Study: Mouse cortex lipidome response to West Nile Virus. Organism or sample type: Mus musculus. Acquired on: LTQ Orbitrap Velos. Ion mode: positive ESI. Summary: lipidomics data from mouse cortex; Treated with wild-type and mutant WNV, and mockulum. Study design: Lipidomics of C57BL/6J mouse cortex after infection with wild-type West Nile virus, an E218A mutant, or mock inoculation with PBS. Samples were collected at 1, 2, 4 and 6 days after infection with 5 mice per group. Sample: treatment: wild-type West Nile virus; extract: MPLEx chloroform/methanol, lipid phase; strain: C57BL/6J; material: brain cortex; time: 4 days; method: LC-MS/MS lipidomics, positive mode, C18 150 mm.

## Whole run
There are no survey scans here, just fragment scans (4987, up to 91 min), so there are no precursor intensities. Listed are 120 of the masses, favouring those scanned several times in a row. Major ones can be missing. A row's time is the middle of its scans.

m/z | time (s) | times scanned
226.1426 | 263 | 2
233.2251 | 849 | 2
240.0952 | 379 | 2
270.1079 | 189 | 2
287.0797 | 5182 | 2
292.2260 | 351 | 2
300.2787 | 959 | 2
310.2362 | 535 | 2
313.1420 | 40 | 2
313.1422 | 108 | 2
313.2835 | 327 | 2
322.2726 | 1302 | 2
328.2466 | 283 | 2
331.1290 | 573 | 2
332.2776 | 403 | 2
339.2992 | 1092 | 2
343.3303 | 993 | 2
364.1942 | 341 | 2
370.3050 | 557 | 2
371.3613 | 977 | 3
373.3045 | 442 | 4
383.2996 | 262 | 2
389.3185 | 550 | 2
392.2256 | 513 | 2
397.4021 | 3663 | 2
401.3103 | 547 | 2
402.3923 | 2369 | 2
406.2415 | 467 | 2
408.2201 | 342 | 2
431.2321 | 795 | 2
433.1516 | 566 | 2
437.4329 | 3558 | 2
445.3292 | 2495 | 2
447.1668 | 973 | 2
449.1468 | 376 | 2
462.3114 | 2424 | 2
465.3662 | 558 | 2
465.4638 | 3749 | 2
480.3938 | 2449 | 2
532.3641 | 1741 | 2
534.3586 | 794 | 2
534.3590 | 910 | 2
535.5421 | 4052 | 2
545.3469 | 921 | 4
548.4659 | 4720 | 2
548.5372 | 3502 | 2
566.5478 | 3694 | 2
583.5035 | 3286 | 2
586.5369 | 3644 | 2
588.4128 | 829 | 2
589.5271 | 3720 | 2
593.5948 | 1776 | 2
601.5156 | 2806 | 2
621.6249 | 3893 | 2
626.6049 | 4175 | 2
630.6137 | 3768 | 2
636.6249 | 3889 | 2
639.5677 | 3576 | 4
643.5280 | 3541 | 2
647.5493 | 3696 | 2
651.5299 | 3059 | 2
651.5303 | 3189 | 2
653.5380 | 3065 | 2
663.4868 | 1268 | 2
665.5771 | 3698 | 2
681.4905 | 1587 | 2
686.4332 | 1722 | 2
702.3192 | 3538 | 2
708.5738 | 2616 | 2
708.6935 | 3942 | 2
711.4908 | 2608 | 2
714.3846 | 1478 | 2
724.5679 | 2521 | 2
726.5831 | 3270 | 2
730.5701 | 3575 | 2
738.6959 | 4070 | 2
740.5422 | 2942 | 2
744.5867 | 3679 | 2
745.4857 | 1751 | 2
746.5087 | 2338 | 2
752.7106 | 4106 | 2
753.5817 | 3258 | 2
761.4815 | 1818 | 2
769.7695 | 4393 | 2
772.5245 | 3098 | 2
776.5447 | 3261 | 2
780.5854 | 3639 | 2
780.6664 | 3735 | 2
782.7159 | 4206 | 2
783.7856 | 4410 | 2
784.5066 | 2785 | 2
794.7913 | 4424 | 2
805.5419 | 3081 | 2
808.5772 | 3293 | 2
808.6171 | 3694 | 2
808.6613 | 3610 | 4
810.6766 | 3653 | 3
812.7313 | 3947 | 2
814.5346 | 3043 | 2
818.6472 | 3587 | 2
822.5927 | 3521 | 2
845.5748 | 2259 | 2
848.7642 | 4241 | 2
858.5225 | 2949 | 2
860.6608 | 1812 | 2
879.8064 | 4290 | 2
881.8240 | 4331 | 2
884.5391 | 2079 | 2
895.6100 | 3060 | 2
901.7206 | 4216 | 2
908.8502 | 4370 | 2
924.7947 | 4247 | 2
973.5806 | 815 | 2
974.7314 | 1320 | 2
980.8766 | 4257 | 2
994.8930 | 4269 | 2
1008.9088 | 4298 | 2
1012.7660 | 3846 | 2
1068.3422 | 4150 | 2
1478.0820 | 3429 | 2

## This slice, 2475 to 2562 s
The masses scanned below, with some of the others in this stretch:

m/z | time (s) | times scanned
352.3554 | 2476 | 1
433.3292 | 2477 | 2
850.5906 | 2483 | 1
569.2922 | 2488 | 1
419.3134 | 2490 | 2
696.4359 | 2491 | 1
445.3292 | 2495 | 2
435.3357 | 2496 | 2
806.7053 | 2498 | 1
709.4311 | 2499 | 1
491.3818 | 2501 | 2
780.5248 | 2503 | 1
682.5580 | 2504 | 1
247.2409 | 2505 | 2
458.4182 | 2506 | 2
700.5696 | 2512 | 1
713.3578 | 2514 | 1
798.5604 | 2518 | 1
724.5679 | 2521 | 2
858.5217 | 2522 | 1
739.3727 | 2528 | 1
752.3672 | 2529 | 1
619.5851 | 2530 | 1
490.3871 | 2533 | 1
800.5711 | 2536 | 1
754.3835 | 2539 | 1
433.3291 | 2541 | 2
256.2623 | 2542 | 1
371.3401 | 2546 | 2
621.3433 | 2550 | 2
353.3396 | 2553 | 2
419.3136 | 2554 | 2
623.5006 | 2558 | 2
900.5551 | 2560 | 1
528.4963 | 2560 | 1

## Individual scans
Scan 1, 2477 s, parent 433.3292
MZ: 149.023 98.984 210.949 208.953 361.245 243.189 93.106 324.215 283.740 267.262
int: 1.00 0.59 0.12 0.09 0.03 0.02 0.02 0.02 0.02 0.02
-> Tentative composition C27H45O4+.
Peaks: 149.023 C8H5O3+
Structure candidates for C27H44O4 [M+H]+, most likely first: 2-O-decyl 1-O-nonyl benzene-1,2-dicarboxylate, CCCCCCCCCCOC(=O)c1ccccc1C(=O)OCCCCCCCCC (16%) | other (84%)

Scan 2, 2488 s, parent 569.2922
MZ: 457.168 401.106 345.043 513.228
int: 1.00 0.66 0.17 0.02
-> Candidate ion formulas, none certain: C29H45O11+ 0.73. Top candidate: [M+H]+ of C29H44O11. Under C29H45O11+: assigned ions: 457.168 C21H29O11+, 401.106 C17H21O11+, 345.043 C13H13O11+.

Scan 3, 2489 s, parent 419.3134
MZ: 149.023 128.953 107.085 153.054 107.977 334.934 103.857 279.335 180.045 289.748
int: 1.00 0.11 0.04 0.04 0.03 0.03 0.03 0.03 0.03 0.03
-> Ion C26H43O4+, likely [M+H]+ of C26H42O4; structure open. Class: Benzene and substituted derivatives.
Peaks: 153.054 C8H9O3+ | 149.023 C8H5O3+ | 107.085 C8H11+
Structure candidates for C26H42O4 [M+H]+, most likely first: Diisononyl phthalate, CC(C)CCCCCCOC(=O)c1ccccc1C(=O)OCCCCCCC(C)C (25%) | Octyl decyl phthalate, CCCCCCCCCCOC(=O)c1ccccc1C(=O)OCCCCCCCC (6%) | 2-O-(5-methylhexyl) 1-O-undecyl benzene-1,2-dicarboxylate, CCCCCCCCCCCOC(=O)c1ccccc1C(=O)OCCCCC(C)C (5%) | 1-O-dodecyl 2-O-(4-methylpentyl) benzene-1,2-dicarboxylate, CCCCCCCCCCCCOC(=O)c1ccccc1C(=O)OCCCC(C)C (4%) | 2-O-butan-2-yl 1-O-tetradecyl benzene-1,2-dicarboxylate, CCCCCCCCCCCCCCOC(=O)c1ccccc1C(=O)OC(C)CC (4%) | other (56%)

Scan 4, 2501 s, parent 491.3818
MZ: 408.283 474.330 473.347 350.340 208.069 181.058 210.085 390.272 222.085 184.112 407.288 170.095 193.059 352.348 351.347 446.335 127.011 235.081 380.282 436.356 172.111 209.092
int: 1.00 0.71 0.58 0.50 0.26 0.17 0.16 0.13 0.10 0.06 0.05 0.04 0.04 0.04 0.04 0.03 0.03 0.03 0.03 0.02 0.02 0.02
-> Tentative composition C29H51N2O4+. A better scan would help confirm this. Some main peaks are unassigned, so the spectrum may be mixed.

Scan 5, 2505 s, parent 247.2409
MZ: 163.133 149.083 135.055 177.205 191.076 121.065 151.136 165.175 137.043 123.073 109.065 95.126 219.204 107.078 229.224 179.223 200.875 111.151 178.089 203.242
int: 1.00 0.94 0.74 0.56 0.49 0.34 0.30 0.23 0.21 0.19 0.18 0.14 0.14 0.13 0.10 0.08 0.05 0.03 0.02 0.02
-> Ion formula C18H31+; adduct and structure open. A better scan would help confirm this. Some main peaks are unassigned, so the spectrum may be mixed.

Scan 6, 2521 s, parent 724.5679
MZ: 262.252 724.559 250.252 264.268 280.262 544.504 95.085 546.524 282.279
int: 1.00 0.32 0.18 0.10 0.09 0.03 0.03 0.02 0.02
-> A weak lead: HexCer 36:3;O2, C42H77NO8, [M+H]+.
Peaks: 280.262 C18H34NO+ | 264.268 C18H34N+ | 262.252 C18H32N+ | 250.252 C17H32N+

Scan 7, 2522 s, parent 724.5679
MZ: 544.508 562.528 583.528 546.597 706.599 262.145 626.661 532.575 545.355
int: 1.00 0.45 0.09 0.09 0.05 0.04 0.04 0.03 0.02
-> A weak lead: HexCer 36:3;O2, C42H77NO8, [M+H]+.
Peaks: 583.528 C36H71O5+ (C6H7NO3 lost) | 546.597 C38H76N+ (C4H2O8 lost) | 544.508 C36H66NO2+ (C6H12O6 lost)

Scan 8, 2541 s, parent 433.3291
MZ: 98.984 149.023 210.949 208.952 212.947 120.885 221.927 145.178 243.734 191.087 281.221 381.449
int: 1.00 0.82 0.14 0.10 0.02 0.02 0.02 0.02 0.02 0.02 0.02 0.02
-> Tentative composition C27H45O4+. Some main peaks are unassigned, so the spectrum may be mixed.

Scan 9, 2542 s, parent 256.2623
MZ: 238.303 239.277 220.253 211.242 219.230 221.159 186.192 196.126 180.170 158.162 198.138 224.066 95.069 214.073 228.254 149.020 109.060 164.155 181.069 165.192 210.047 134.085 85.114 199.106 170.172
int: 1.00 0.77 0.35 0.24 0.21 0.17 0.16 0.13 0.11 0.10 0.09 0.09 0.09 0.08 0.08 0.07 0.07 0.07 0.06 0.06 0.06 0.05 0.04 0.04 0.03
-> Tentative composition C16H34NO+.

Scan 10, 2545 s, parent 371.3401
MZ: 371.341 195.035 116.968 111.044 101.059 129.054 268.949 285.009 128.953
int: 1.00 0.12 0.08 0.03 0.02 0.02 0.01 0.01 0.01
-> Low-mass fragments fit 129.054 C6H9O3+, 111.044 C6H7O2+, 101.059 C5H9O2+.

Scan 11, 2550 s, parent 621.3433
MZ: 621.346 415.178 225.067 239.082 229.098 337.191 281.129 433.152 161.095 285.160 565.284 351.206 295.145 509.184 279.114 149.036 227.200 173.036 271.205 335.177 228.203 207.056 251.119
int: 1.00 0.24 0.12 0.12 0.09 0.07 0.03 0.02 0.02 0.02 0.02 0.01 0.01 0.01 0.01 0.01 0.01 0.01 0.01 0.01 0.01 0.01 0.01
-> Candidate ion formulas, none certain: C34H55O6P2+ 0.49.

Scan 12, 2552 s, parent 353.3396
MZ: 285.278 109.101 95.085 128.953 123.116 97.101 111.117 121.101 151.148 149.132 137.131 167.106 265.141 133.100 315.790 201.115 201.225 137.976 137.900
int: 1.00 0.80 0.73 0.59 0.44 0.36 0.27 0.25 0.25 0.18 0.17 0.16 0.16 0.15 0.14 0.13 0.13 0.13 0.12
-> Ion C23H45O2+, likely [M+H]+ of C23H44O2; structure open.
Peaks: 285.278 C18H37O2+ (C5H8 lost) | 151.148 C11H19+ | 149.132 C11H17+ | 137.131 C10H17+ | 133.100 C10H13+ | 123.116 C9H15+ | 121.101 C9H13+ | 111.117 C8H15+ | 109.101 C8H13+ | 97.101 C7H13+ | 95.085 C7H11+

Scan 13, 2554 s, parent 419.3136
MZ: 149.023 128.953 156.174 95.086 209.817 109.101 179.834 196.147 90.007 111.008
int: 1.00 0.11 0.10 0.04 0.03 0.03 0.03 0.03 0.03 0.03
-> Ion C26H43O4+, likely [M+H]+ of C26H42O4; structure open.
Peaks: 149.023 C8H5O3+ | 95.086 C7H11+

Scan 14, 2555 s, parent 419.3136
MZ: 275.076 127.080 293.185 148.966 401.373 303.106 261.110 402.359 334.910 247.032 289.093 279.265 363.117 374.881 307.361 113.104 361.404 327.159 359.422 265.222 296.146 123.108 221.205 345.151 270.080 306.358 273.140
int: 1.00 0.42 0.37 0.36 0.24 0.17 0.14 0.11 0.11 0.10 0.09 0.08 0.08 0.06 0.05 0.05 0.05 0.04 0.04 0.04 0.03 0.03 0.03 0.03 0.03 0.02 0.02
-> Ion formula C26H43O4+; adduct and structure open. A better scan would help confirm this. Some main peaks are unassigned, so the spectrum may be mixed.

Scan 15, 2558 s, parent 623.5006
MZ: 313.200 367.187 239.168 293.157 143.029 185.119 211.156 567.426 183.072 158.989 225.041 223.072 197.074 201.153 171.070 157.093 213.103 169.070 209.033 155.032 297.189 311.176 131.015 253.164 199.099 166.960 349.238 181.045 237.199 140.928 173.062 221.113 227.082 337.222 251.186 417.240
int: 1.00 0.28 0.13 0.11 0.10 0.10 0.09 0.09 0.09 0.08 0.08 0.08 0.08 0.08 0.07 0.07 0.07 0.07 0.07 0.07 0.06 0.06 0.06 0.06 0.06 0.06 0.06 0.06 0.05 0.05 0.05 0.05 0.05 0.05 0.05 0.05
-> Ion formula C41H67O4+; adduct and structure open. A better scan would help confirm this. Some main peaks are unassigned, so the spectrum may be mixed.

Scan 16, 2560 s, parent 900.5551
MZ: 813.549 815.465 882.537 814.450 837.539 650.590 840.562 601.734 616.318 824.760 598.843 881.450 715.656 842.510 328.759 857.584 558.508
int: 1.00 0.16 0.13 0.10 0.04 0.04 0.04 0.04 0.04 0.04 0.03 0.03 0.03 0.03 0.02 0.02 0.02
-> Tentative composition C47H83NO13P+. This ion alone may not settle the call.

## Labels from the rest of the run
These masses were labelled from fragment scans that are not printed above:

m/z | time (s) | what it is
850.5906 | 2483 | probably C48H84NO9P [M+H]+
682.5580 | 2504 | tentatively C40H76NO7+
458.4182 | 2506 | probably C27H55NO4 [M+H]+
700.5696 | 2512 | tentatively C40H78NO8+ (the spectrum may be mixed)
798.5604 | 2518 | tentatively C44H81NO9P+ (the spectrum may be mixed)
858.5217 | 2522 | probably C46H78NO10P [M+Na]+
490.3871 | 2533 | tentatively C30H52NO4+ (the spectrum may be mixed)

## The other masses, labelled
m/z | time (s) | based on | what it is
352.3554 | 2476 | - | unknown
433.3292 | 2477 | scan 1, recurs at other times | tentatively C27H45O4+ (perhaps background, or a peak's tail)
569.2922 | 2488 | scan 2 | unknown
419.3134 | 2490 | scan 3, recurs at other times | probably C26H42O4 [M+H]+ (perhaps background, or a peak's tail)
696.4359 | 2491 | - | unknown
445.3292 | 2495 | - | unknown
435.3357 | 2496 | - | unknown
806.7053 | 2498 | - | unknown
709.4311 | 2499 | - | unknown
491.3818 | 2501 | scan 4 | tentatively C29H51N2O4+ (the spectrum may be mixed)
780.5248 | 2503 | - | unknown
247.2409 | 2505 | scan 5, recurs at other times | probably C18H31+ (the spectrum may be mixed) (perhaps background, or a peak's tail)
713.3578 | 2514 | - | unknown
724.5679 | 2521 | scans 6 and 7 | tentatively HexCer 36:3;O2, C42H77NO8 [M+H]+
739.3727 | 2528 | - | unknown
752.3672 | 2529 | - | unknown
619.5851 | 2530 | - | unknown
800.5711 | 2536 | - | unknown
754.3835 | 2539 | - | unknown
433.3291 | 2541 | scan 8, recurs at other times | tentatively C27H45O4+ (the spectrum may be mixed) (perhaps background, or a peak's tail)
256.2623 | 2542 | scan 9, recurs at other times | tentatively C16H34NO+ (perhaps background, or a peak's tail)
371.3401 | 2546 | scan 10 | unknown
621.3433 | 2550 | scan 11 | unknown
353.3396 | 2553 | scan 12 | probably C23H44O2 [M+H]+
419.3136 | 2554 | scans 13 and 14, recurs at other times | probably C26H42O4 [M+H]+ (perhaps background, or a peak's tail)
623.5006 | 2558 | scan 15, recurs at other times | probably C41H67O4+ (the spectrum may be mixed) (perhaps background, or a peak's tail)
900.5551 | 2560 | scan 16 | tentatively C47H83NO13P+
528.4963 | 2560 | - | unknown